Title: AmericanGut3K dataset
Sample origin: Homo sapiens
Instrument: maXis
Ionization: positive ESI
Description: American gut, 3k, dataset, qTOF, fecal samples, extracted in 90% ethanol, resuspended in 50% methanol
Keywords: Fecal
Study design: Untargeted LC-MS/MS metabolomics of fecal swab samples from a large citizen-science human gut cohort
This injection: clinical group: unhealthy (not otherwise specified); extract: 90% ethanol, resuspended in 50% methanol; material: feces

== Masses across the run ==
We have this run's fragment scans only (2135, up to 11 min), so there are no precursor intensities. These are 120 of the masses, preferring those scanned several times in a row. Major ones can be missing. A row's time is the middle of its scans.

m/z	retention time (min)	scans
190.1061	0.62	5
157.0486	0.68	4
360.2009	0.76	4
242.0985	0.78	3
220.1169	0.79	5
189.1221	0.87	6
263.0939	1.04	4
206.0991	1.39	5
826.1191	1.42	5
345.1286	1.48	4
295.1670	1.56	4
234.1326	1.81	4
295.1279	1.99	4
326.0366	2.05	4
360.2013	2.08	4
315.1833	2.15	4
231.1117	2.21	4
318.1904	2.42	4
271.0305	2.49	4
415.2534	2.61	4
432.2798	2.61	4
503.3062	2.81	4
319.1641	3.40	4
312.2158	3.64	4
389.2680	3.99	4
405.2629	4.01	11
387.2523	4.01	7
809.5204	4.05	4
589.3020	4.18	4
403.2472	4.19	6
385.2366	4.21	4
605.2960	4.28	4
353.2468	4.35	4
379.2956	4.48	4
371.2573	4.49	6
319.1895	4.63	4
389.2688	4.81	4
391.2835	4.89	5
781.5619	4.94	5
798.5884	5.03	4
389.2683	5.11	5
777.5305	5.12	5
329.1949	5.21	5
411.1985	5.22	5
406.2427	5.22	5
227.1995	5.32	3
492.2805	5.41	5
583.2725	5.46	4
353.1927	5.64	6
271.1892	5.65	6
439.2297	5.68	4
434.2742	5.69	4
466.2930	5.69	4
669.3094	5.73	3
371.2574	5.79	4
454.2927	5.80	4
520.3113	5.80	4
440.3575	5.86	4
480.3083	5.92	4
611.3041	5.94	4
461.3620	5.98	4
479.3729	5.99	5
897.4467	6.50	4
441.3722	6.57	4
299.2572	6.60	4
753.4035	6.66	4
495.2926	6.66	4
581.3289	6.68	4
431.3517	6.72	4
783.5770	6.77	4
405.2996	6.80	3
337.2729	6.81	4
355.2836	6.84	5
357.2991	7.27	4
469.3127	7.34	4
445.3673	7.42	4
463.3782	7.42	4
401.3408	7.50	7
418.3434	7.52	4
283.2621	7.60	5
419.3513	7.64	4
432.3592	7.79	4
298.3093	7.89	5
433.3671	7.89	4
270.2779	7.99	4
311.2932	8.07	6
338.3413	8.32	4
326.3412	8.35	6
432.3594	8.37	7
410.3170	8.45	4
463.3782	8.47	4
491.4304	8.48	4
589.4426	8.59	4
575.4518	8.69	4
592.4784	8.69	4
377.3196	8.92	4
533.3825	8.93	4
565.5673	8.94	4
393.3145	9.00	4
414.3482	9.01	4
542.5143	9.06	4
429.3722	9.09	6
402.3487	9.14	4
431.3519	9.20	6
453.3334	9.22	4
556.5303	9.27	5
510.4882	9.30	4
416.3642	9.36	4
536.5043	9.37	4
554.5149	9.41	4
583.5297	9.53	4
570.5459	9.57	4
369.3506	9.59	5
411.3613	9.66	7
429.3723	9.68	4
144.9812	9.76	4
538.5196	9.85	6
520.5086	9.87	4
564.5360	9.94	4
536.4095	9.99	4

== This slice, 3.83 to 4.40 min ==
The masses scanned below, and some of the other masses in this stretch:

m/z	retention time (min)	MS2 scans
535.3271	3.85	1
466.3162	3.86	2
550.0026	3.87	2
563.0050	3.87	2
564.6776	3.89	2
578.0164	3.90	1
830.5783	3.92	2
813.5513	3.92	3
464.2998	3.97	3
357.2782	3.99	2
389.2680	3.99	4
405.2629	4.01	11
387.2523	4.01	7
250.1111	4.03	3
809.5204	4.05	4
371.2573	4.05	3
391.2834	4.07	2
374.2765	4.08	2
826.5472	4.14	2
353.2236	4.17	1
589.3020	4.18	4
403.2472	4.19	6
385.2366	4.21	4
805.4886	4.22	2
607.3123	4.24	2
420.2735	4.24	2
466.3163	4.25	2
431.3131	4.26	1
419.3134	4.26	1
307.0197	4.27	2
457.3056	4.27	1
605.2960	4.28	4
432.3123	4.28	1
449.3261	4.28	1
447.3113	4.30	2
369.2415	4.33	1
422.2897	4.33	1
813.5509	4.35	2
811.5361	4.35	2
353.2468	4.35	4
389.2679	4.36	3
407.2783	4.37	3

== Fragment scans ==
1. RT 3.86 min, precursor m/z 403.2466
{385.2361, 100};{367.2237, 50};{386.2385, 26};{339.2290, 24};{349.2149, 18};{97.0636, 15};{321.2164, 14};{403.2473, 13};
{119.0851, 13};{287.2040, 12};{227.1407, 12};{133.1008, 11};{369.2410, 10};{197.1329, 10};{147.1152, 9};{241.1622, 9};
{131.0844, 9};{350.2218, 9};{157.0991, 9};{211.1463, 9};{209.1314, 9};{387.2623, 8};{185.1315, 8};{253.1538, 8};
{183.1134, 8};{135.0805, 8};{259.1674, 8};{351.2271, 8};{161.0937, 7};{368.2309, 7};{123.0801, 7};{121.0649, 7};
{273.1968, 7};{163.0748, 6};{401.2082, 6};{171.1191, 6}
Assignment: Level 3: C24H34O5 | [M+H]+ | Dehydrocholic acid or isomer | CC(CCC(=O)O)C1CCC2C3C(=O)CC4CC(=O)CCC4(C)C3CC(=O)C12C.
Peak assignments:
119.0851 = C9H11+
121.0649 = C8H9O+
131.0844 = C10H11+
133.1008 = C10H13+
147.1152 = C11H15+
157.0991 = C12H13+
185.1315 = C14H17+
197.1329 = C15H17+
209.1314 = C16H17+
211.1463 = C16H19+
339.2290 = C23H31O2+ (loss of CH2O2 + H2O)
349.2149 = C24H29O2+ (loss of 3 H2O)
367.2237 = C24H31O3+ (loss of 2 H2O)
385.2361 = C24H33O4+ (loss of H2O)
403.2473 = C24H35O5+ precursor

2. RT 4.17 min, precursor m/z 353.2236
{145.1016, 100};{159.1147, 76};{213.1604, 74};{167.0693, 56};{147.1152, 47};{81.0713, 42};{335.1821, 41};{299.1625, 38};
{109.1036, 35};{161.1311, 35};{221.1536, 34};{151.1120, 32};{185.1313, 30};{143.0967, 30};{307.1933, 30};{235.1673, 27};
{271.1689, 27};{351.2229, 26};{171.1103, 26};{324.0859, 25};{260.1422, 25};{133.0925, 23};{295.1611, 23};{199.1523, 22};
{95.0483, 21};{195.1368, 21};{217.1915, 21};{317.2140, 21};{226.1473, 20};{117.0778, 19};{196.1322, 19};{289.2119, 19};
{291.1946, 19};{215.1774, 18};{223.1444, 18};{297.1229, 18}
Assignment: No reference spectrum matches. Formula candidates: C19H33N2O2S+ 0.09. Low-mass fragments fit 151.1120 C10H15O+.

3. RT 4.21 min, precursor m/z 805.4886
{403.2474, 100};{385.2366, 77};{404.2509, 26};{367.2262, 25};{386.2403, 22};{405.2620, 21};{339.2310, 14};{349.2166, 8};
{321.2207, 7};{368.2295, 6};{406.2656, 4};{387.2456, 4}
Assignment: This mass peaks at the same time as that of scan 1, and the two masses fit one molecule, C24H34O5, as [M+H]+ there and [2M+H]+ here. So this ion is probably C48H69O10+.
Peak assignments:
321.2207 = C23H29O+
339.2310 = C23H31O2+
349.2166 = C24H29O2+
367.2262 = C24H31O3+
385.2366 = C24H33O4+
403.2474 = C24H35O5+
405.2620 = C24H37O5+

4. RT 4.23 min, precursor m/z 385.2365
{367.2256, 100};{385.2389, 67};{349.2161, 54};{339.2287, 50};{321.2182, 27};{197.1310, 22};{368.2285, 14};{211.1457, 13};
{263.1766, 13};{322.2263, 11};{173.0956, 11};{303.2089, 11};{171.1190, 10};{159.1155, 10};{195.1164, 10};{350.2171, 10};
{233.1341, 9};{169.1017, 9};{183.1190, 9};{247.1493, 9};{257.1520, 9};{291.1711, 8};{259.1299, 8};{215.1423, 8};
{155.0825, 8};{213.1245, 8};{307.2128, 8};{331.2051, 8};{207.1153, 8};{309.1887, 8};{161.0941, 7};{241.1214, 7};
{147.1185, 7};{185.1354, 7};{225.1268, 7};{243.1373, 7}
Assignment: This mass peaks at the same time as that of scan 1, and together they fit one molecule, C24H34O5, as [M+H]+ there and [M+H-H2O]+ here. So this ion is probably C24H33O4+.
Peak assignments:
159.1155 = C12H15+
161.0941 = C11H13O+
169.1017 = C13H13+
173.0956 = C12H13O+
195.1164 = C15H15+
197.1310 = C15H17+
207.1153 = C16H15+
211.1457 = C16H19+
213.1245 = C15H17O+
215.1423 = C15H19O+
225.1268 = C16H17O+
241.1214 = C16H17O2+
243.1373 = C16H19O2+
257.1520 = C17H21O2+
259.1299 = C16H19O3+
263.1766 = C20H23+
291.1711 = C21H23O+
303.2089 = C23H27+
321.2182 = C23H29O+ (loss of CH2O2 + H2O)
331.2051 = C24H27O+ (loss of 3 H2O)
339.2287 = C23H31O2+ (loss of CH2O2)
349.2161 = C24H29O2+ (loss of 2 H2O)
367.2256 = C24H31O3+ (loss of H2O)
385.2389 = C24H33O4+ precursor

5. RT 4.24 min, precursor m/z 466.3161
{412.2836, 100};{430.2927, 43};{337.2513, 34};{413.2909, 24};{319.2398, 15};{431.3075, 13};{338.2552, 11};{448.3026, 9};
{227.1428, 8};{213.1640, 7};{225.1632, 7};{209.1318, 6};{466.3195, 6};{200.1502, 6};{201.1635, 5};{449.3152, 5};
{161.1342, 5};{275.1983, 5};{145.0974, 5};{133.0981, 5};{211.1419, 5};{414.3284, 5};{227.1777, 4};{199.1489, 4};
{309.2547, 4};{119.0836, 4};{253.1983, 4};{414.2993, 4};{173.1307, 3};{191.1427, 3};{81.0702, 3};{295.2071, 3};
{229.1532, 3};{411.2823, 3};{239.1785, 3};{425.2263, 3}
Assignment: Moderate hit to glycocholic acid, CC(CCC(=O)NCC(=O)O)C1CCC2C3C(O)CC4CC(O)CCC4(C)C3CC(O)C12C; C26H43NO6 as [M+H]+. The formula is firmer than the structure. (Steroids and steroid derivatives).
Peak assignments:
173.1307 = C13H17+
201.1635 = C15H21+
209.1318 = C16H17+
213.1640 = C16H21+
225.1632 = C17H21+
227.1428 = C16H19O+
227.1777 = C17H23+
239.1785 = C18H23+
319.2398 = C24H31+
337.2513 = C24H33O+
412.2836 = C26H38NO3+ (loss of 3 H2O)
430.2927 = C26H40NO4+ (loss of 2 H2O)
448.3026 = C26H42NO5+ (loss of H2O)

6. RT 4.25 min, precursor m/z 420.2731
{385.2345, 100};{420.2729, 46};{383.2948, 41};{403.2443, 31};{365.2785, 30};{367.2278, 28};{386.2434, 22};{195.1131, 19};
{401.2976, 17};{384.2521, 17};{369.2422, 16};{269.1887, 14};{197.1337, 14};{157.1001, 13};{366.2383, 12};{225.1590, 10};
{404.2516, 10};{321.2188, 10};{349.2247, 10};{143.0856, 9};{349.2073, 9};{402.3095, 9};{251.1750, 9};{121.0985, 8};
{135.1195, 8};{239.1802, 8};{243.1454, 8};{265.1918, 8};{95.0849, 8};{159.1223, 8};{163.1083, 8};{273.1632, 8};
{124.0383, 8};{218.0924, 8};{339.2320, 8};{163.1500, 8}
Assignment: This mass peaks at the same time as that of scan 1, and the two masses fit one molecule, C24H34O5, as [M+H]+ there and [M+NH4]+ here. The ion is then C24H38NO5+.
Peak assignments:
95.0849 = C7H11+
143.0856 = C11H11+
157.1001 = C12H13+
239.1802 = C18H23+
269.1887 = C19H25O+
273.1632 = C21H21+
321.2188 = C23H29O+
339.2320 = C23H31O2+
367.2278 = C24H31O3+ (loss of 2 H2O + NH3)
384.2521 = C24H34NO3+ (loss of 2 H2O)
385.2345 = C24H33O4+ (loss of H2O + NH3)
403.2443 = C24H35O5+ (loss of NH3)
420.2729 = C24H38NO5+ precursor

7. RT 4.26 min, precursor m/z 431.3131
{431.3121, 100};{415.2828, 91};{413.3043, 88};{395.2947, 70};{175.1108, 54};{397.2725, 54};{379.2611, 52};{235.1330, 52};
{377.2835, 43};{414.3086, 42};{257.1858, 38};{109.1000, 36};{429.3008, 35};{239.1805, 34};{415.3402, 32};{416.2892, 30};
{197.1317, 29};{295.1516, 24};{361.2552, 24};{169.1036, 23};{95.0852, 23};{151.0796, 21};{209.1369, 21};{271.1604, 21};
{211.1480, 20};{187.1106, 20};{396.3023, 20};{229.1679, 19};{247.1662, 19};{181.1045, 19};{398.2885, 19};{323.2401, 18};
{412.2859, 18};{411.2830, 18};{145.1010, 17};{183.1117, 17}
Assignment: Best ion formula, uncertain: C27H43O4+. A better scan would help confirm this. (p = 0.86).
Peak assignments:
95.0852 = C7H11+
109.1000 = C8H13+
145.1010 = C11H13+
175.1108 = C12H15O+
187.1106 = C13H15O+
197.1317 = C15H17+
211.1480 = C16H19+
235.1330 = C14H19O3+
247.1662 = C16H23O2+
377.2835 = C27H37O+ (loss of 3 H2O)
379.2611 = C26H35O2+
395.2947 = C27H39O2+ (loss of 2 H2O)
397.2725 = C26H37O3+
413.3043 = C27H41O3+ (loss of H2O)
415.2828 = C26H39O4+ (loss of CH4)
431.3121 = C27H43O4+ precursor

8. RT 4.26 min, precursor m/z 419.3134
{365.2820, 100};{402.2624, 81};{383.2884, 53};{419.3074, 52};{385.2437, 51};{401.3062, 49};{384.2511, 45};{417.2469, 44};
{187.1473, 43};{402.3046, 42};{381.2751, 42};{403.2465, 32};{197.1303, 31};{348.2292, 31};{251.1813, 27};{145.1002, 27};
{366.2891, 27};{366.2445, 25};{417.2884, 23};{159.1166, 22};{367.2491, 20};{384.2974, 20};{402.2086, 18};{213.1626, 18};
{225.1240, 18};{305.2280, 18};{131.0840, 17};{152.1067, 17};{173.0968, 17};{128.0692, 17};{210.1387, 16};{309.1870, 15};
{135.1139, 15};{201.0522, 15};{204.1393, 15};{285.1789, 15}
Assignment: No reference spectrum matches. No formula scored well. Losses from the precursor: 3 H2O to 365.2820. Low-mass fragments fit 159.1166 C12H15+, 145.1002 C11H13+.

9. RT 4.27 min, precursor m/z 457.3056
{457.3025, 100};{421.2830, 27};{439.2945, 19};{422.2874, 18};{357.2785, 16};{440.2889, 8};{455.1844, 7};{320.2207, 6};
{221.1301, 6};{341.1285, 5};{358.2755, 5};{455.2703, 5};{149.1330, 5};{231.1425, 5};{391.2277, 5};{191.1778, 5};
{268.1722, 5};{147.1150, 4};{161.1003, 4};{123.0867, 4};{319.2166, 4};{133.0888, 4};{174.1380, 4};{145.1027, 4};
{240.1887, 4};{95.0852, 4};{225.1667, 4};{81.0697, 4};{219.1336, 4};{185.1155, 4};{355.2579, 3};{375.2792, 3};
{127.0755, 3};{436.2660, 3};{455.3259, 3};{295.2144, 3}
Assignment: Best ion formula, uncertain: C27H41N2O4+. (p = 0.64).
Peak assignments:
81.0697 = C6H9+
95.0852 = C7H11+
127.0755 = C7H11O2+
147.1150 = C11H15+
149.1330 = C11H17+
185.1155 = C10H17O3+
191.1778 = C14H23+
219.1336 = C9H19N2O4+
221.1301 = C17H17+
295.2144 = C20H27N2+
320.2207 = C19H30NO3+
355.2579 = C19H35N2O4+
357.2785 = C24H37O2+
375.2792 = C26H35N2+
421.2830 = C27H37N2O2+ (loss of 2 H2O)
439.2945 = C27H39N2O3+ (loss of H2O)
457.3025 = C27H41N2O4+ precursor

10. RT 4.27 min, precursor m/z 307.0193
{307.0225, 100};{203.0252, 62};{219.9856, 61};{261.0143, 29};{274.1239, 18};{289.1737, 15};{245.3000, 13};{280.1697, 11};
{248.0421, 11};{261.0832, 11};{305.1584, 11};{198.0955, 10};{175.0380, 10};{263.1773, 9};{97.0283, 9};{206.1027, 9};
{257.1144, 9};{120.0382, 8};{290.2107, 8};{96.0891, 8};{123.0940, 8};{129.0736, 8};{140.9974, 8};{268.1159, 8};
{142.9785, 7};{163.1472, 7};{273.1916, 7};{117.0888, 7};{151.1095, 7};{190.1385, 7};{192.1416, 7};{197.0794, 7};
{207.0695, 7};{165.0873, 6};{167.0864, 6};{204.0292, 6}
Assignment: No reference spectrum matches. Formula candidates: C13H11N2O3S2+ 0.28. Losses from the precursor: CH2O2 to 261.0143.

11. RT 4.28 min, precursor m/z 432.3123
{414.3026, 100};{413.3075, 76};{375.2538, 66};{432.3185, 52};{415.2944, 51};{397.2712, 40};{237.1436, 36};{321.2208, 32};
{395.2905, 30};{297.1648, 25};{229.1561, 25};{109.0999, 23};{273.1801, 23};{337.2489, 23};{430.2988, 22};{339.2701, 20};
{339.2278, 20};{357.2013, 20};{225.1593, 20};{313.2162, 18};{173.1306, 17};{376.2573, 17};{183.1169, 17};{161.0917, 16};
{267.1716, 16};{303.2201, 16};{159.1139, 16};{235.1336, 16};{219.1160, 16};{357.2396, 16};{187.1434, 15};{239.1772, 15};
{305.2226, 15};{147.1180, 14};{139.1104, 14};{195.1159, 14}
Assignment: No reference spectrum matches. No formula scored well. Losses from the precursor: H2O to 414.3026.

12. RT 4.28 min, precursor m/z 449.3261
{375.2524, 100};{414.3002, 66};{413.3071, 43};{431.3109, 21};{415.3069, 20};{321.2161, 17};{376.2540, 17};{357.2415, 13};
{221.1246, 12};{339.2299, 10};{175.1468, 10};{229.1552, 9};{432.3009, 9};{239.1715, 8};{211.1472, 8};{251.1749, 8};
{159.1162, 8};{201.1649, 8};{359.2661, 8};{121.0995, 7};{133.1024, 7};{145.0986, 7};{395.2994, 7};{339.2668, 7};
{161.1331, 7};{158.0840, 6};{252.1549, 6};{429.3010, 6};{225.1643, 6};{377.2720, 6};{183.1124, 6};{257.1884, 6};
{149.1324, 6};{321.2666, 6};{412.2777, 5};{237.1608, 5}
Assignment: Best ion formula, uncertain: C27H45O5+.

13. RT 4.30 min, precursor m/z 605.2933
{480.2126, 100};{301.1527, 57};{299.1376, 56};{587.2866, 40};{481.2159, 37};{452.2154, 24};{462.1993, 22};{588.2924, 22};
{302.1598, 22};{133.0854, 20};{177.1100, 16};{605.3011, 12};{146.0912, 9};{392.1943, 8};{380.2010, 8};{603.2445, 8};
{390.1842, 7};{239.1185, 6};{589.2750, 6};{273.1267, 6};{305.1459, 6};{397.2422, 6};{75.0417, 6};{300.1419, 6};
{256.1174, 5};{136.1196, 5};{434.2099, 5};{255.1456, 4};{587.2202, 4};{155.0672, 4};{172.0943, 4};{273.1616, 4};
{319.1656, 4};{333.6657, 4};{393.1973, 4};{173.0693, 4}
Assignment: Likely formula C33H40N4O7 ([M+H]+, ion C33H41N4O7+). (p = 0.93). Likely class: Tetrapyrroles and derivatives.
Peak assignments:
146.0912 = C5H12N3O2+
239.1185 = C15H15N2O+
256.1174 = C12H18NO5+
273.1267 = C20H17O+
273.1616 = C21H21+
299.1376 = C17H19N2O3+
301.1527 = C17H21N2O3+
302.1598 = C14H24NO6+
380.2010 = C27H26NO+
392.1943 = C23H26N3O3+
397.2422 = C19H33N4O5+
434.2099 = C30H28NO2+
452.2154 = C25H30N3O5+
462.1993 = C26H28N3O5+
587.2866 = C33H39N4O6+ (loss of H2O)

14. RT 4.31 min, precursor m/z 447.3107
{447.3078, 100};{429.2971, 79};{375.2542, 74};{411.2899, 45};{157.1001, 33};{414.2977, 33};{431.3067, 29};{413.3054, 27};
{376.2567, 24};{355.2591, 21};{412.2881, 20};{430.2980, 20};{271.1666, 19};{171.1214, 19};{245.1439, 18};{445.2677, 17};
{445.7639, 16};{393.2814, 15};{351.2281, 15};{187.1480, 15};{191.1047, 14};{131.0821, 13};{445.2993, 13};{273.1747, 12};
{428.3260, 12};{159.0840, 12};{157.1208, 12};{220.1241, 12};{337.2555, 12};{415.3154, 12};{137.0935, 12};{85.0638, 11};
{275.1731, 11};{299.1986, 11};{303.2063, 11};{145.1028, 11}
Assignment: Ion formula C27H43O5+; adduct and structure open.

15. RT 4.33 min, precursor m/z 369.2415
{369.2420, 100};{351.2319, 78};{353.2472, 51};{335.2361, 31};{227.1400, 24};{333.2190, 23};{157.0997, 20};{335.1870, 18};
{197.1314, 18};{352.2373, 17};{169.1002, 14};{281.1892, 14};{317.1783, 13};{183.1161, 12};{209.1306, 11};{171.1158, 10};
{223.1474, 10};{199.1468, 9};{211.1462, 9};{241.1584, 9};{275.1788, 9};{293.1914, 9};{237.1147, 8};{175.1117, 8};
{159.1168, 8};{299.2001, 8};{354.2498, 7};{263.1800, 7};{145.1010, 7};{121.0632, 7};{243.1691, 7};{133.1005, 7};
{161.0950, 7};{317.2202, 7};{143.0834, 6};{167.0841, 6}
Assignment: Best ion formula, uncertain: C24H33O3+. (p = 0.87). Likely class: Steroids and steroid derivatives.
Peak assignments:
121.0632 = C8H9O+
133.1005 = C10H13+
143.0834 = C11H11+
145.1010 = C11H13+
157.0997 = C12H13+
159.1168 = C12H15+
161.0950 = C11H13O+
167.0841 = C13H11+
169.1002 = C13H13+
171.1158 = C13H15+
175.1117 = C12H15O+
183.1161 = C14H15+
197.1314 = C15H17+
199.1468 = C15H19+
209.1306 = C16H17+
211.1462 = C16H19+
223.1474 = C17H19+
227.1400 = C16H19O+
241.1584 = C17H21O+
263.1800 = C20H23+
275.1788 = C21H23+
281.1892 = C20H25O+ (loss of C4H8O2)
299.2001 = C20H27O2+ (loss of C4H6O)
333.2190 = C24H29O+ (loss of 2 H2O)
351.2319 = C24H31O2+ (loss of H2O)
369.2420 = C24H33O3+ precursor

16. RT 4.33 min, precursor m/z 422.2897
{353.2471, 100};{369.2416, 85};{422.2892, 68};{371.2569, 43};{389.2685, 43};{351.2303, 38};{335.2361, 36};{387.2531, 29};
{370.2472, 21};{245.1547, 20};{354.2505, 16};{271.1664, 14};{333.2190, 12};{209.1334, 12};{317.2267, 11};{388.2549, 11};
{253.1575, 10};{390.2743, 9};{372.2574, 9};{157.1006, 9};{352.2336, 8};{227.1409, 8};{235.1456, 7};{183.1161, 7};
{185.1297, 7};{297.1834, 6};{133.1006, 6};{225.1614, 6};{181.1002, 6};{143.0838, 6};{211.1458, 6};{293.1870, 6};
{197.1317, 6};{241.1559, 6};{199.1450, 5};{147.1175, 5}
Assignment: Likely formula C24H36O5 ([M+NH4]+, ion C24H40NO5+).

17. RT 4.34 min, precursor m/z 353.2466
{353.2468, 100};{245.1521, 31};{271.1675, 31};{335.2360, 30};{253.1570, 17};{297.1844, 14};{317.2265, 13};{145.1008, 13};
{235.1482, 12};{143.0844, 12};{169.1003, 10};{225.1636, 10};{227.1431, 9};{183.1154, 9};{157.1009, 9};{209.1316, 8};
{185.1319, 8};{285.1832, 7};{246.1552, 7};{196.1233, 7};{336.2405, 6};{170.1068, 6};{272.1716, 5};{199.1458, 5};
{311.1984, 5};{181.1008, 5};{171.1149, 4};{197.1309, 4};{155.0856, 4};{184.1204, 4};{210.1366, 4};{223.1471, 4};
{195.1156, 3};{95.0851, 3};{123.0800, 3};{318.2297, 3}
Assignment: Ion formula C24H33O2+; adduct and structure open. (p = 1.00). Likely class: Steroids and steroid derivatives. Possibly formed in the source.
Peak assignments:
95.0851 = C7H11+
123.0800 = C8H11O+
143.0844 = C11H11+
145.1008 = C11H13+
155.0856 = C12H11+
157.1009 = C12H13+
169.1003 = C13H13+
171.1149 = C13H15+
181.1008 = C14H13+
183.1154 = C14H15+
185.1319 = C14H17+
195.1156 = C15H15+
197.1309 = C15H17+
199.1458 = C15H19+
209.1316 = C16H17+
223.1471 = C17H19+
225.1636 = C17H21+
227.1431 = C16H19O+
235.1482 = C18H19+
245.1521 = C16H21O2+
253.1570 = C18H21O+
271.1675 = C18H23O2+ (loss of C6H10)
285.1832 = C19H25O2+ (loss of C5H8)
297.1844 = C20H25O2+ (loss of C4H8)
311.1984 = C21H27O2+ (loss of C3H6)
317.2265 = C24H29+ (loss of 2 H2O)
335.2360 = C24H31O+ (loss of H2O)
353.2468 = C24H33O2+ precursor

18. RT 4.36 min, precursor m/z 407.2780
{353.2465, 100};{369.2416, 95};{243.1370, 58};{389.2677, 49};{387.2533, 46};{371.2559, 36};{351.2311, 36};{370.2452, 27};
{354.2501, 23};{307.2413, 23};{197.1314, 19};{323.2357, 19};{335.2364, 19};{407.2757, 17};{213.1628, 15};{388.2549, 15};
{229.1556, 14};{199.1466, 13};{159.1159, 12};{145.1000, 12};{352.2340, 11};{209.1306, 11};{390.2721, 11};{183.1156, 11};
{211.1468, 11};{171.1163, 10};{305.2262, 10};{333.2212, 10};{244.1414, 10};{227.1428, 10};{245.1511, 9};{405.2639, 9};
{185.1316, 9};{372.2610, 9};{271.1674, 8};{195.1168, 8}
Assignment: Ion formula C24H39O5+; adduct and structure open. (p = 1.00). Likely class: Steroids and steroid derivatives.
Peak assignments:
145.1000 = C11H13+
159.1159 = C12H15+
171.1163 = C13H15+
183.1156 = C14H15+
185.1316 = C14H17+
195.1168 = C15H15+
197.1314 = C15H17+
199.1466 = C15H19+
209.1306 = C16H17+
211.1468 = C16H19+
213.1628 = C16H21+
229.1556 = C16H21O+
245.1511 = C16H21O2+
305.2262 = C23H29+
307.2413 = C23H31+
323.2357 = C23H31O+
335.2364 = C24H31O+
353.2465 = C24H33O2+ (loss of 3 H2O)
371.2559 = C24H35O3+ (loss of 2 H2O)
389.2677 = C24H37O4+ (loss of H2O)
407.2757 = C24H39O5+ precursor

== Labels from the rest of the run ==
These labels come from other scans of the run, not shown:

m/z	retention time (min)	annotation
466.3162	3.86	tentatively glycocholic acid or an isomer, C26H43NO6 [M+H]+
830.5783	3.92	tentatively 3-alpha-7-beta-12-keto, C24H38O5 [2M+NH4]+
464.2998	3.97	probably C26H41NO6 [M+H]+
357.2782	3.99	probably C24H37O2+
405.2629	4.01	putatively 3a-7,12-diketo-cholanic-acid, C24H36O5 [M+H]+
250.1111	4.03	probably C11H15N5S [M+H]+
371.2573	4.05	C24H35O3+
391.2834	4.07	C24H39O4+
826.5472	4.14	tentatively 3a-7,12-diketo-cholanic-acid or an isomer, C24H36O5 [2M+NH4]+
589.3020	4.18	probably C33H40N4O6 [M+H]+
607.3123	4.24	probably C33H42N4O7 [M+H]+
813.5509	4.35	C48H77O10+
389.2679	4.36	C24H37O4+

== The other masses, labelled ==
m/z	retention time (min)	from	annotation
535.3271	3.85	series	probably a PEG-type polymer or detergent, in a series 44.026 Da apart in neutral mass
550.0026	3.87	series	probably a PEG-type polymer or detergent, in a series 44.026 Da apart in neutral mass
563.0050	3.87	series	probably a PEG-type polymer or detergent, in a series 44.026 Da apart in neutral mass
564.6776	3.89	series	probably a PEG-type polymer or detergent, in a series 44.026 Da apart in neutral mass
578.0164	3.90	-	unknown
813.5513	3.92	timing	probably [2M+H]+ of the molecule that gives 830.5783 (tentatively 3-alpha-7-beta-12-keto)
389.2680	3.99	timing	probably [M+H-H2O]+ of the molecule that gives 830.5783 (tentatively 3-alpha-7-beta-12-keto)
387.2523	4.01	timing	probably [M+H-H2O]+ of the molecule that gives 405.2629 (putatively 3a-7,12-diketo-cholanic-acid)
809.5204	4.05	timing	probably [2M+H]+ of the molecule that gives 405.2629 (putatively 3a-7,12-diketo-cholanic-acid)
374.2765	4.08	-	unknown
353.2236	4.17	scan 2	unknown
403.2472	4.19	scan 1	tentatively Dehydrocholic acid or an isomer, C24H34O5 [M+H]+
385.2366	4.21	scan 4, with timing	probably [M+H-H2O]+ of the molecule that gives 403.2472 (tentatively Dehydrocholic acid or an isomer)
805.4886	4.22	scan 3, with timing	probably [2M+H]+ of the molecule that gives 403.2472 (tentatively Dehydrocholic acid or an isomer)
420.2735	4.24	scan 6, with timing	probably [M+NH4]+ of the molecule that gives 403.2472 (tentatively Dehydrocholic acid or an isomer)
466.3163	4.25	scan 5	tentatively glycocholic acid or an isomer, C26H43NO6 [M+H]+
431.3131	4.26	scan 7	tentatively C27H43O4+
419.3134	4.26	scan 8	unknown
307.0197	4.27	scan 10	unknown
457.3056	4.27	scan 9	tentatively C27H41N2O4+
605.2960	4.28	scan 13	probably C33H40N4O7 [M+H]+
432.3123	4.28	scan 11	unknown
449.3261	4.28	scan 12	tentatively C27H45O5+
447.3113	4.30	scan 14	probably C27H43O5+
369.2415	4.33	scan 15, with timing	probably [M+H-2H2O]+ of the molecule that gives 422.2897 (C24H36O5)
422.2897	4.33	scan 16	probably C24H36O5 [M+NH4]+
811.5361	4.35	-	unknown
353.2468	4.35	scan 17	C24H33O2+
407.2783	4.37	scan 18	C24H39O5+

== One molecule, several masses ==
- At 3.92 min, 3 masses probably come from one molecule, tentatively 3-alpha-7-beta-12-keto (C24H38O5): 830.5783 [2M+NH4]+, 389.2680 [M+H-H2O]+ and 813.5513 [2M+H]+.
- At 4.01 min, 3 masses probably come from one molecule, putatively 3a-7,12-diketo-cholanic-acid (C24H36O5): 405.2629 [M+H]+, 387.2523 [M+H-H2O]+ and 809.5204 [2M+H]+.
- At 4.19 min, 4 masses probably come from one molecule, tentatively Dehydrocholic acid or an isomer (C24H34O5): 403.2472 [M+H]+, 420.2735 [M+NH4]+, 385.2366 [M+H-H2O]+ and 805.4886 [2M+H]+.
- At 4.33 min, 2 masses probably come from one molecule, C24H36O5: 422.2897 [M+NH4]+ and 369.2415 [M+H-2H2O]+.